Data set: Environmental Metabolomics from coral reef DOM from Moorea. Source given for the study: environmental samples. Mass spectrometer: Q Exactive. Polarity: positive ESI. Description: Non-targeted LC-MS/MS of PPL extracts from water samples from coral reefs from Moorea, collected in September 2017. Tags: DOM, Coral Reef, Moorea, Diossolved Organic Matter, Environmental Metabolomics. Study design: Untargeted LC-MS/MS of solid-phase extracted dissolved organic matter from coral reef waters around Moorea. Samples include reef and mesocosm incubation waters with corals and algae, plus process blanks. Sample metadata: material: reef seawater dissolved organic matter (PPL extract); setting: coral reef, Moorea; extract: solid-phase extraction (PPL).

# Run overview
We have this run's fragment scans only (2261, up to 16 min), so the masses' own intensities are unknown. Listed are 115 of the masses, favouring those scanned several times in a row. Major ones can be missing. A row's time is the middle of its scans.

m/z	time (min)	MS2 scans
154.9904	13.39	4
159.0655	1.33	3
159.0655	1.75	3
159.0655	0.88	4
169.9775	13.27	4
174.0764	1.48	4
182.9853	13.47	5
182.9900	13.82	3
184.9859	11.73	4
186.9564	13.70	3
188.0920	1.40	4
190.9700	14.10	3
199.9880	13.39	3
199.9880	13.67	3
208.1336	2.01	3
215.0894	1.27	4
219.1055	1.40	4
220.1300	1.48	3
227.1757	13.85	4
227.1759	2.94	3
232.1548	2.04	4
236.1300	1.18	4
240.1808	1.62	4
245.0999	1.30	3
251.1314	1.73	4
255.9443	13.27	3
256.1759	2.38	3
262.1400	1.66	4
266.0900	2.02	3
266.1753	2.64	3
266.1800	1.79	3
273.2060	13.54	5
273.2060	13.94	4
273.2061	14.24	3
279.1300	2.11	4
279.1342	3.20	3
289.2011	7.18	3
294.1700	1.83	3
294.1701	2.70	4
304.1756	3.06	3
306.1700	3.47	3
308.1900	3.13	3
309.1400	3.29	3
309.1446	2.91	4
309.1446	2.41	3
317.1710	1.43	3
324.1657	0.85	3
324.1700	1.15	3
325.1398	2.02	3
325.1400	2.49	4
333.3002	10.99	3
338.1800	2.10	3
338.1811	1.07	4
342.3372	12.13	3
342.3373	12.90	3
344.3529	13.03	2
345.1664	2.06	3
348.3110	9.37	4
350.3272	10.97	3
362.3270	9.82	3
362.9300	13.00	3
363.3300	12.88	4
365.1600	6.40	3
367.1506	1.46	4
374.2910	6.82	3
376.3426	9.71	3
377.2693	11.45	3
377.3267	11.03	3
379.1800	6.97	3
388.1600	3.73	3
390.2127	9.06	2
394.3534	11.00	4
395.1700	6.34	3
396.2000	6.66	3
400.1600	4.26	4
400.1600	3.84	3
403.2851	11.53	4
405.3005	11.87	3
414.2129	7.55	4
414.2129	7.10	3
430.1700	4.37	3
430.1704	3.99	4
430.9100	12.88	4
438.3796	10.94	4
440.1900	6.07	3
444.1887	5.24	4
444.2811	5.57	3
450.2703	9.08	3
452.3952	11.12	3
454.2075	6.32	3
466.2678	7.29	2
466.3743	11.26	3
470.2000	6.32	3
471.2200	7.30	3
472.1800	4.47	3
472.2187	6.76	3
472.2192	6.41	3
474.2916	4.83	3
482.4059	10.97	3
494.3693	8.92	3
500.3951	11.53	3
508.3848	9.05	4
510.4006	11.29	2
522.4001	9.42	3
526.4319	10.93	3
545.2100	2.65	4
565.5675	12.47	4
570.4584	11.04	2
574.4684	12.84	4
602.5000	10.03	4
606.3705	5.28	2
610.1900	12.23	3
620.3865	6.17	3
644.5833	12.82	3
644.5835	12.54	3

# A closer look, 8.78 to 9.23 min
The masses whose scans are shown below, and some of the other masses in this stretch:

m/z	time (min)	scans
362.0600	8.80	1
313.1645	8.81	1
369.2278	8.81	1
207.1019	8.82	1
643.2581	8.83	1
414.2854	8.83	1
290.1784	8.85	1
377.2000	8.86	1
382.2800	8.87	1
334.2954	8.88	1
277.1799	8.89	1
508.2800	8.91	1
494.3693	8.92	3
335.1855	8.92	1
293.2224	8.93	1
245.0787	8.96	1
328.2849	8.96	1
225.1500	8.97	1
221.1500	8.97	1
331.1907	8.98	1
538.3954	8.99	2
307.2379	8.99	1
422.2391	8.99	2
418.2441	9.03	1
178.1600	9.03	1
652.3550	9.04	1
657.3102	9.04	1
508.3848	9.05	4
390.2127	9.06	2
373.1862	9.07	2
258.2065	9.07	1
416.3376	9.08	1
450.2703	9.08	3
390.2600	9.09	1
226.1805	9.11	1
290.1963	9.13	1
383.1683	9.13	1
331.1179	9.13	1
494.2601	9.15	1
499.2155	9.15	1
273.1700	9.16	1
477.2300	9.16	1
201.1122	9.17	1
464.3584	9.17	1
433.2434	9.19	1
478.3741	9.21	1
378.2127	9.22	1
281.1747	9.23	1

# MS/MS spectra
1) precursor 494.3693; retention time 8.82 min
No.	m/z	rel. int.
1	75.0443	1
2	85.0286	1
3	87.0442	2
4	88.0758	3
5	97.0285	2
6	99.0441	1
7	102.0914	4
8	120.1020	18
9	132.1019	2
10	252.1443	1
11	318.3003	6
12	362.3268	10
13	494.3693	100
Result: The ion is best explained as C25H52NO8+.
Peaks:
  75.0443: C3H7O2+
  85.0286: C4H5O2+
  87.0442: C4H7O2+
  97.0285: C5H5O2+
  99.0441: C5H7O2+
  252.1443: C10H22NO6+
  318.3003: C18H40NO3+ (C7H12O5 lost)
  362.3268: C20H44NO4+ (C5H8O4 lost)
  494.3693: precursor

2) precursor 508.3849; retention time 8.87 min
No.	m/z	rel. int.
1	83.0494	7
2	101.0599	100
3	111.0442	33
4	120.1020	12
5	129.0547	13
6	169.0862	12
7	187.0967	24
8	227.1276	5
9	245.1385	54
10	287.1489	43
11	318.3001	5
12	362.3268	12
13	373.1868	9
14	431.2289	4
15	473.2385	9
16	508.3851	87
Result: Best ion formula, uncertain: C26H54NO8+.
Candidates for C26H50O8 [M+NH4]+, with the chance of each:
  bis[4-(2-butoxyethoxy)butyl] hexanedioate, CCCCOCCOCCCCOC(=O)CCCCC(=O)OCCCCOCCOCCCC: 0.15
  something else: 0.85
Peaks:
  83.0494: C5H7O+
  101.0599: C5H9O2+
  111.0442: C6H7O2+
  120.1020: C5H14NO2+
  129.0547: C6H9O3+
  169.0862: C9H13O3+
  187.0967: C9H15O4+
  227.1276: C12H19O4+
  245.1385: C12H21O5+
  318.3001: C18H40NO3+ (C8H14O5 lost)
  362.3268: C20H44NO4+ (C6H10O4 lost)
  508.3851: precursor

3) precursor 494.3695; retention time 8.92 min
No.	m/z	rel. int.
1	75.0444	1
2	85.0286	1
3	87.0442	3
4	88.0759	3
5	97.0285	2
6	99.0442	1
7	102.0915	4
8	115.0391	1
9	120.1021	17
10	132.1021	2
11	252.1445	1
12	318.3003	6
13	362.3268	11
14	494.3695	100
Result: Precursor ion composition C25H52NO8+; no structure assigned.
Peaks:
  75.0444: C3H7O2+
  85.0286: C4H5O2+
  87.0442: C4H7O2+
  97.0285: C5H5O2+
  99.0442: C5H7O2+
  115.0391: C5H7O3+
  252.1445: C10H22NO6+
  318.3003: C18H40NO3+ (C7H12O5 lost)
  362.3268: C20H44NO4+ (C5H8O4 lost)
  494.3695: precursor

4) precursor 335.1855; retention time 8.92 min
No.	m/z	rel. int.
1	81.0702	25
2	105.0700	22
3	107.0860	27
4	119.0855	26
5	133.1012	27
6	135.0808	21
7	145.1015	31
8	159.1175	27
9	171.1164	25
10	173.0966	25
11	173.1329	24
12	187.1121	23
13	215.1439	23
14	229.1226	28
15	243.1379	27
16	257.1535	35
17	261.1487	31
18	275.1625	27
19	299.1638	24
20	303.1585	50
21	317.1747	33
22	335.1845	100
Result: Composition C19H27O5+; not identified further.
Peaks:
  81.0702: C6H9+
  105.0700: C8H9+
  107.0860: C8H11+
  119.0855: C9H11+
  133.1012: C10H13+
  135.0808: C9H11O+
  145.1015: C11H13+ (C8H14O5 lost)
  159.1175: C12H15+ (C7H12O5 lost)
  171.1164: C13H15+ (C6H12O5 lost)
  173.0966: C12H13O+ (C7H14O4 lost)
  173.1329: C13H17+ (C6H10O5 lost)
  187.1121: C13H15O+ (C6H12O4 lost)
  215.1439: C15H19O+ (C4H8O4 lost)
  229.1226: C15H17O2+ (C4H10O3 lost)
  243.1379: C16H19O2+ (C3H8O3 lost)
  257.1535: C17H21O2+ (C2H6O3 lost)
  261.1487: C16H21O3+ (C3H6O2 lost)
  299.1638: C19H23O3+ (2 H2O lost)
  303.1585: C18H23O4+ (CH4O lost)
  317.1747: C19H25O4+ (H2O lost)
  335.1845: precursor

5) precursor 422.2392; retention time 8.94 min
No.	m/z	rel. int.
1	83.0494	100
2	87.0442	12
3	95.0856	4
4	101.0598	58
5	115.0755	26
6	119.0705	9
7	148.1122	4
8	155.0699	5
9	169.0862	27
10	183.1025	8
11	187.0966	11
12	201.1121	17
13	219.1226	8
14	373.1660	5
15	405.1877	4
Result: C19H36NO9+; most likely C19H32O9 as [M+NH4]+. No structure assigned.
Peaks:
  83.0494: C5H7O+
  87.0442: C4H7O2+
  95.0856: C7H11+
  101.0598: C5H9O2+
  115.0755: C6H11O2+
  119.0705: C5H11O3+
  155.0699: C8H11O3+
  169.0862: C9H13O3+
  183.1025: C10H15O3+
  187.0966: C9H15O4+
  201.1121: C10H17O4+
  219.1226: C10H19O5+

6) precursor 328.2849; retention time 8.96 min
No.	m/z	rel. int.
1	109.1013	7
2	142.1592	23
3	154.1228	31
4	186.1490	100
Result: Best ion formula, uncertain: C19H38NO3+.
Peaks:
  109.1013: C8H13+
  142.1592: C9H20N+ (C10H18O3 lost)
  154.1228: C9H16NO+ (C10H22O2 lost)
  186.1490: C10H20NO2+ (C9H18O lost)

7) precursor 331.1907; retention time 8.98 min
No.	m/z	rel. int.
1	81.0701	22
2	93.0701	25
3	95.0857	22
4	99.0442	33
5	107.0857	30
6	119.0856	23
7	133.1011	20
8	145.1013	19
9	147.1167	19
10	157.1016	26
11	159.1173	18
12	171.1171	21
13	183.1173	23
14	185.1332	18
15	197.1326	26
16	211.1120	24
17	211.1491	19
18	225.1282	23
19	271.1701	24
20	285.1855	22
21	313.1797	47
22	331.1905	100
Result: Composition C20H27O4+; not identified further.
Peaks:
  81.0701: C6H9+
  93.0701: C7H9+
  95.0857: C7H11+
  99.0442: C5H7O2+
  107.0857: C8H11+
  119.0856: C9H11+
  133.1011: C10H13+ (C10H14O4 lost)
  145.1013: C11H13+ (C9H14O4 lost)
  147.1167: C11H15+ (C9H12O4 lost)
  157.1016: C12H13+ (C8H14O4 lost)
  159.1173: C12H15+ (C8H12O4 lost)
  171.1171: C13H15+ (C7H12O4 lost)
  183.1173: C14H15+ (C6H12O4 lost)
  185.1332: C14H17+ (C6H10O4 lost)
  197.1326: C15H17+ (C5H10O4 lost)
  211.1120: C15H15O+ (C5H12O3 lost)
  211.1491: C16H19+ (C4H8O4 lost)
  225.1282: C16H17O+ (C4H10O3 lost)
  271.1701: C18H23O2+ (C2H4O2 lost)
  285.1855: C19H25O2+ (CH2O2 lost)
  313.1797: C20H25O3+ (H2O lost)
  331.1905: precursor

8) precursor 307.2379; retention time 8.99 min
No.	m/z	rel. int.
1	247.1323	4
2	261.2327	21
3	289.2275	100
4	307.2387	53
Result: Composition C18H31N2O2+; not identified further.
Peaks:
  261.2327: C17H29N2+ (CH2O2 lost)
  289.2275: C18H29N2O+ (H2O lost)
  307.2387: precursor

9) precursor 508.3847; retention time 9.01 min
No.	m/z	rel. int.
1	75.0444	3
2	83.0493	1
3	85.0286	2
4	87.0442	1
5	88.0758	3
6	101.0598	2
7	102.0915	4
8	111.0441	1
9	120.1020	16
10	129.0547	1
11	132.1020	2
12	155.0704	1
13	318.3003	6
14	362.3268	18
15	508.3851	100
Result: Ranked ion formulas (unconfirmed): C26H54NO8+ 0.89. If C26H54NO8+: fragment formulas: 362.3268 C20H44NO4+, 318.3003 C18H40NO3+, 155.0704 C8H11O3+, 129.0547 C6H9O3+, 111.0441 C6H7O2+, 101.0598 C5H9O2+, 87.0442 C4H7O2+, 85.0286 C4H5O2+, 83.0493 C5H7O+, 75.0444 C3H7O2+. Precursor loses C6H10O4 to 362.3268.

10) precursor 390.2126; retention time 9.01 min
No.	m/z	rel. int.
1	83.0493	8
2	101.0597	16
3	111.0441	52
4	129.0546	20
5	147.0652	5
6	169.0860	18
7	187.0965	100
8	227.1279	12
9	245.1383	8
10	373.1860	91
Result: Composition C18H32NO8+; not identified further.
Peaks:
  83.0493: C5H7O+
  101.0597: C5H9O2+
  111.0441: C6H7O2+
  129.0546: C6H9O3+
  147.0652: C6H11O4+
  169.0860: C9H13O3+
  187.0965: C9H15O4+
  227.1279: C12H19O4+ (C6H13NO4 lost)
  245.1383: C12H21O5+ (C6H11NO3 lost)
  373.1860: C18H29O8+ (NH3 lost)

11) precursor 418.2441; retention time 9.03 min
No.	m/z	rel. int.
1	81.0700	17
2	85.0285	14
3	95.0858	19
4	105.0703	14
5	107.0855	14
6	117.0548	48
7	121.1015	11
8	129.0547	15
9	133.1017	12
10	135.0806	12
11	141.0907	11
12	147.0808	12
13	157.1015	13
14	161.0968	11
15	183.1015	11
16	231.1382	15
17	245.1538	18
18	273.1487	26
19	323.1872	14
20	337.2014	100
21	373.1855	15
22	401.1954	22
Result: C20H36NO8+; most likely C20H32O8 as [M+NH4]+. No structure assigned. This scan alone may not settle the call.
Peaks:
  81.0700: C6H9+
  85.0285: C4H5O2+
  95.0858: C7H11+
  105.0703: C8H9+
  107.0855: C8H11+
  117.0548: C5H9O3+
  121.1015: C9H13+
  129.0547: C6H9O3+
  133.1017: C10H13+
  135.0806: C9H11O+
  141.0907: C8H13O2+
  147.0808: C10H11O+
  157.1015: C12H13+
  161.0968: C11H13O+
  183.1015: C10H15O3+
  273.1487: C17H21O3+
  323.1872: C18H27O5+
  337.2014: C19H29O5+
  373.1855: C18H29O8+ (C2H7N lost)

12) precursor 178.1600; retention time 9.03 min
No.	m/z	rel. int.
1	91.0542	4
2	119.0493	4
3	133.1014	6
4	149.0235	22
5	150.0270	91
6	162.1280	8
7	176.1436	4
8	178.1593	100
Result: Composition C12H20N+; not identified further. Some main peaks are unassigned, so the spectrum may be mixed.

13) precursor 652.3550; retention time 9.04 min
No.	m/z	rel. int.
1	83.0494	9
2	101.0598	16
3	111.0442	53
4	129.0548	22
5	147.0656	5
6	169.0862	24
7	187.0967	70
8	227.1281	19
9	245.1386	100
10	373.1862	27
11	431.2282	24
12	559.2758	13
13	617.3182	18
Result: C30H54NO14+; most likely C30H50O14 as [M+NH4]+. No structure assigned.
Peaks:
  83.0494: C5H7O+
  101.0598: C5H9O2+
  111.0442: C6H7O2+
  129.0548: C6H9O3+
  147.0656: C6H11O4+
  169.0862: C9H13O3+
  187.0967: C9H15O4+
  227.1281: C12H19O4+
  245.1386: C12H21O5+
  373.1862: C18H29O8+
  431.2282: C21H35O9+
  559.2758: C27H43O12+
  617.3182: C30H49O13+ (H2O + NH3 lost)

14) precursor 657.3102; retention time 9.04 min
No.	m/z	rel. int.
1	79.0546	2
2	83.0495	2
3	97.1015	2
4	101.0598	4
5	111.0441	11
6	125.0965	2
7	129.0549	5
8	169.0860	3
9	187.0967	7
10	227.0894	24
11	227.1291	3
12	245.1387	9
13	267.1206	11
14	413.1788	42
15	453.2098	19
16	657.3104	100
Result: Appears at about the same time as scan 13, and together they fit one molecule, C30H50O14, as [M+NH4]+ there and [M+Na]+ here. The ion is then C30H50NaO14+.
Peaks:
  79.0546: C6H7+
  83.0495: C5H7O+
  97.1015: C7H13+
  101.0598: C5H9O2+
  111.0441: C6H7O2+
  125.0965: C8H13O+
  129.0549: C6H9O3+
  169.0860: C9H13O3+
  187.0967: C9H15O4+
  227.0894: C9H16NaO5+
  227.1291: C12H19O4+
  245.1387: C12H21O5+
  267.1206: C12H20NaO5+
  413.1788: C18H30NaO9+
  453.2098: C21H34NaO9+
  657.3104: precursor

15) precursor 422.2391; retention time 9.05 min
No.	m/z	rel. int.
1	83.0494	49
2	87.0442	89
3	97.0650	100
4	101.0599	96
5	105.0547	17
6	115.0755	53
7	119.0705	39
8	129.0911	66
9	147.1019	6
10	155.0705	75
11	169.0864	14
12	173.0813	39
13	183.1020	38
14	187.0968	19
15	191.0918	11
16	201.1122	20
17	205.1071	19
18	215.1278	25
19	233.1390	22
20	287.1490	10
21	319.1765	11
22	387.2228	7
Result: C19H36NO9+; most likely C19H32O9 as [M+NH4]+. No structure assigned. This scan alone may not settle the call.
Peaks:
  83.0494: C5H7O+
  87.0442: C4H7O2+
  97.0650: C6H9O+
  101.0599: C5H9O2+
  105.0547: C4H9O3+
  115.0755: C6H11O2+
  119.0705: C5H11O3+
  129.0911: C7H13O2+
  147.1019: C7H15O3+
  155.0705: C8H11O3+
  169.0864: C9H13O3+
  173.0813: C8H13O4+
  183.1020: C10H15O3+
  187.0968: C9H15O4+
  191.0918: C8H15O5+
  201.1122: C10H17O4+
  205.1071: C9H17O5+
  215.1278: C11H19O4+
  233.1390: C11H21O5+ (C8H15NO4 lost)
  287.1490: C14H23O6+ (C5H13NO3 lost)
  319.1765: C15H27O7+ (C4H9NO2 lost)

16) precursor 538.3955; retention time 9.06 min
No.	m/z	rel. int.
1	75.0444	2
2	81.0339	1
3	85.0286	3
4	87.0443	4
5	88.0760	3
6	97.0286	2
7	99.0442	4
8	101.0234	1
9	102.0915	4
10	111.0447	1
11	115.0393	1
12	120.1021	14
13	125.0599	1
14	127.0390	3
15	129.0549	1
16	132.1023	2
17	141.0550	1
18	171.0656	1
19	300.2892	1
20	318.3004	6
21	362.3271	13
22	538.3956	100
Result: Ranked ion formulas (unconfirmed): C27H56NO9+ 0.65. If C27H56NO9+: assigned ions: 362.3271 C20H44NO4+, 318.3004 C18H40NO3+, 300.2892 C18H38NO2+, 171.0656 C8H11O4+, 141.0550 C7H9O3+, 129.0549 C6H9O3+, 127.0390 C6H7O3+, 125.0599 C7H9O2+, 115.0393 C5H7O3+, 111.0447 C6H7O2+, 101.0234 C4H5O3+, 99.0442 C5H7O2+, 97.0286 C5H5O2+, 87.0443 C4H7O2+, 85.0286 C4H5O2+, 81.0339 C5H5O+, 75.0444 C3H7O2+.

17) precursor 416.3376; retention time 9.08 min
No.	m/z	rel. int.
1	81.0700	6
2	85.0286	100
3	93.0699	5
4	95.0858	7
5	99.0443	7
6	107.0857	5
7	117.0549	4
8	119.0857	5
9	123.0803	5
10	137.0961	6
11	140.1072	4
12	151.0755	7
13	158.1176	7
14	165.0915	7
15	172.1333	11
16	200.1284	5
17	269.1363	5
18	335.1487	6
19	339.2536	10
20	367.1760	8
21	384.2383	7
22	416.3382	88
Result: Level 3: CAR 16:0;O | C23H45NO5 | [M+H]+. Only the carbons, unsaturation and extra oxygens of the chain are known.
Peaks:
  81.0700: C6H9+
  85.0286: C4H5O2+
  93.0699: C7H9+
  95.0858: C7H11+
  99.0443: C5H7O2+
  107.0857: C8H11+
  117.0549: C5H9O3+
  119.0857: C9H11+
  123.0803: C8H11O+
  137.0961: C9H13O+
  140.1072: C8H14NO+
  151.0755: C9H11O2+
  158.1176: C8H16NO2+
  165.0915: C10H13O2+
  172.1333: C9H18NO2+
  200.1284: C10H18NO3+
  339.2536: C20H35O4+
  416.3382: precursor

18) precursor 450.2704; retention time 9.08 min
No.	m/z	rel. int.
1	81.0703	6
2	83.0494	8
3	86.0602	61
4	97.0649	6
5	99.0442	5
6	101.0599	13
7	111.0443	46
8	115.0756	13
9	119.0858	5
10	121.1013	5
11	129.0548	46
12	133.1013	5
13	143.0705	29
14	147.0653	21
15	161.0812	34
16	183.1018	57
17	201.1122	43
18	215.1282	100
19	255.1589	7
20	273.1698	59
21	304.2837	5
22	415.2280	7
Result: Composition C21H40NO9+; not identified further.
Peaks:
  81.0703: C6H9+
  83.0494: C5H7O+
  97.0649: C6H9O+
  99.0442: C5H7O2+
  101.0599: C5H9O2+
  111.0443: C6H7O2+
  115.0756: C6H11O2+
  119.0858: C9H11+
  121.1013: C9H13+
  129.0548: C6H9O3+
  133.1013: C10H13+
  143.0705: C7H11O3+
  147.0653: C6H11O4+
  161.0812: C7H13O4+
  183.1018: C10H15O3+
  201.1122: C10H17O4+
  215.1282: C11H19O4+
  255.1589: C14H23O4+ (C7H17NO5 lost)
  273.1698: C14H25O5+ (C7H15NO4 lost)
  304.2837: C17H38NO3+ (C4H2O6 lost)

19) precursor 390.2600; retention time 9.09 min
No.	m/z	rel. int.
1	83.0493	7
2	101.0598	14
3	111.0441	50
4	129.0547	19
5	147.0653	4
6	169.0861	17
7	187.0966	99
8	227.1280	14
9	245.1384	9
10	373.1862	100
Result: Low-mass fragments fit 129.0547 C6H9O3+, 111.0441 C6H7O2+, 101.0598 C5H9O2+, 83.0493 C5H7O+.

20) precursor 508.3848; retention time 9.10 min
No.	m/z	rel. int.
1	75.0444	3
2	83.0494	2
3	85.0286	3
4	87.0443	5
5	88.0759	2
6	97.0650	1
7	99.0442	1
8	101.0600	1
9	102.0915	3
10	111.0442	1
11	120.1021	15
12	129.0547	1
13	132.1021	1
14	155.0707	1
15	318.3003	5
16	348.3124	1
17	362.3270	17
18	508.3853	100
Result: Ranked ion formulas (unconfirmed): C26H54NO8+ 0.79. If C26H54NO8+: assigned ions: 362.3270 C20H44NO4+, 348.3124 C19H42NO4+, 318.3003 C18H40NO3+, 155.0707 C8H11O3+, 129.0547 C6H9O3+, 111.0442 C6H7O2+, 101.0600 C5H9O2+, 99.0442 C5H7O2+, 97.0650 C6H9O+, 87.0443 C4H7O2+, 85.0286 C4H5O2+, 83.0494 C5H7O+, 75.0444 C3H7O2+. Precursor loses C6H10O4 to 362.3270.

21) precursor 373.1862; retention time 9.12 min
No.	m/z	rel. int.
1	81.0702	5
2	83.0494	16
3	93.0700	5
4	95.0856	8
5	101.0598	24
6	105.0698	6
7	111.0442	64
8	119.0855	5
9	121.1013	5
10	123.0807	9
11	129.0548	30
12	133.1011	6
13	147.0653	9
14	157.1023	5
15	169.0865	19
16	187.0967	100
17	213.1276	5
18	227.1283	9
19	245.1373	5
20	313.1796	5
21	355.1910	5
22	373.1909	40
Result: Composition C18H29O8+; not identified further.
Peaks:
  81.0702: C6H9+
  83.0494: C5H7O+
  93.0700: C7H9+
  95.0856: C7H11+
  101.0598: C5H9O2+
  105.0698: C8H9+
  111.0442: C6H7O2+
  119.0855: C9H11+
  121.1013: C9H13+
  123.0807: C8H11O+
  129.0548: C6H9O3+
  133.1011: C10H13+
  147.0653: C6H11O4+
  157.1023: C12H13+
  169.0865: C9H13O3+
  187.0967: C9H15O4+ (C9H14O4 lost)
  213.1276: C15H17O+
  227.1283: C12H19O4+ (C6H10O4 lost)

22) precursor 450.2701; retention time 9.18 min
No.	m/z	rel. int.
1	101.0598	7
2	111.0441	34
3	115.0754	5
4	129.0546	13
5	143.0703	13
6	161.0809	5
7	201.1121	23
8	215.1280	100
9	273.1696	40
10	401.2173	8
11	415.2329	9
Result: C21H40NO9+; most likely C21H36O9 as [M+NH4]+. No structure assigned.
Peaks:
  101.0598: C5H9O2+
  111.0441: C6H7O2+
  115.0754: C6H11O2+
  129.0546: C6H9O3+
  143.0703: C7H11O3+
  161.0809: C7H13O4+
  201.1121: C10H17O4+
  215.1280: C11H19O4+
  273.1696: C14H25O5+ (C7H15NO4 lost)
  401.2173: C20H33O8+
  415.2329: C21H35O8+ (H2O + NH3 lost)

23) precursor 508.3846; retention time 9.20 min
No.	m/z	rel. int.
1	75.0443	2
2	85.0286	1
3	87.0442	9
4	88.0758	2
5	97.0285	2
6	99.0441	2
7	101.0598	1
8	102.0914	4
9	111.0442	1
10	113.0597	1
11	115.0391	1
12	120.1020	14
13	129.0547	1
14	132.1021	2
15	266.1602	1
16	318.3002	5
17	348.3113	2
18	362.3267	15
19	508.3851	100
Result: Ranked ion formulas (unconfirmed): C26H54NO8+ 0.77. If C26H54NO8+: peaks explained: 362.3267 C20H44NO4+, 348.3113 C19H42NO4+, 318.3002 C18H40NO3+, 266.1602 C11H24NO6+, 129.0547 C6H9O3+, 115.0391 C5H7O3+, 113.0597 C6H9O2+, 111.0442 C6H7O2+, 101.0598 C5H9O2+, 99.0441 C5H7O2+, 97.0285 C5H5O2+, 87.0442 C4H7O2+, 85.0286 C4H5O2+, 75.0443 C3H7O2+. Precursor loses C6H10O4 to 362.3267.

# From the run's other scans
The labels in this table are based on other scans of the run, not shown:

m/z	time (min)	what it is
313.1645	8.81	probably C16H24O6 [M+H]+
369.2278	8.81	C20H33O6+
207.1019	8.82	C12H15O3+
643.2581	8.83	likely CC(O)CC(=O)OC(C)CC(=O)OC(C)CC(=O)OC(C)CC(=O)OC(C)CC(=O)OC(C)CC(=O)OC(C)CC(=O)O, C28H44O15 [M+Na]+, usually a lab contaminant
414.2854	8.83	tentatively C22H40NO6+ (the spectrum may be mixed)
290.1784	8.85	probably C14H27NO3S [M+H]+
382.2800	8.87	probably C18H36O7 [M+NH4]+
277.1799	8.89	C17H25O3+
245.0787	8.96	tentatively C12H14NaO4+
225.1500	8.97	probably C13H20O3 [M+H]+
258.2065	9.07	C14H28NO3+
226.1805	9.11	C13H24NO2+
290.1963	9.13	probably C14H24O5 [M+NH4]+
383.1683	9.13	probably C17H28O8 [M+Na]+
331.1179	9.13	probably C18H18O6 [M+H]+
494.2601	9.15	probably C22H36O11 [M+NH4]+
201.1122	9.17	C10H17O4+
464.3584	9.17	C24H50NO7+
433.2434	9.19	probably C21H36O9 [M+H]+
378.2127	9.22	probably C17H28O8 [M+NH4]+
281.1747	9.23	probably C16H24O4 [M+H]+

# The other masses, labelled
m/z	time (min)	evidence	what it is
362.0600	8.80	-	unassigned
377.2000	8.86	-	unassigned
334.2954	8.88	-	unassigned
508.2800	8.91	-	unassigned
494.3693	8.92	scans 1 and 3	C25H52NO8+
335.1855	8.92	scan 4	C19H27O5+
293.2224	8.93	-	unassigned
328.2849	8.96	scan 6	tentatively C19H38NO3+
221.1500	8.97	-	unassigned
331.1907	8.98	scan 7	C20H27O4+
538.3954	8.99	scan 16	unassigned
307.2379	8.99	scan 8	C18H31N2O2+
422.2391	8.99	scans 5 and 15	probably C19H32O9 [M+NH4]+
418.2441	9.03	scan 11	probably C20H32O8 [M+NH4]+
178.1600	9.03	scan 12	probably C12H20N+ (the spectrum may be mixed)
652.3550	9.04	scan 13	probably C30H50O14 [M+NH4]+
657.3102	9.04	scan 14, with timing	probably [M+Na]+ of the molecule that gives 652.3550 (C30H50O14)
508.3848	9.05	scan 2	tentatively C26H54NO8+
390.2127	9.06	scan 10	C18H32NO8+
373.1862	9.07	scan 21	C18H29O8+
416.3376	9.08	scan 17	CAR 16:0;O, C23H45NO5 [M+H]+
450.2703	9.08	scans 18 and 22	probably C21H36O9 [M+NH4]+
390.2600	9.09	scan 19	unassigned
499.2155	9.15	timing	probably [M+Na]+ of the molecule that gives 494.2601 (C22H36O11)
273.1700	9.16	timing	probably [M+H]+ of the molecule that gives 290.1963 (C14H24O5)
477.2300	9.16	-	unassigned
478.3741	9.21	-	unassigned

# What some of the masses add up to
- At 9.04 min, 2 masses probably come from one molecule, C30H50O14: 652.3550 [M+NH4]+ and 657.3102 [M+Na]+.
- At 9.13 min, 2 masses probably come from one molecule, C14H24O5: 290.1963 [M+NH4]+ and 273.1700 [M+H]+.
- At 9.15 min, 2 masses probably come from one molecule, C22H36O11: 494.2601 [M+NH4]+ and 499.2155 [M+Na]+.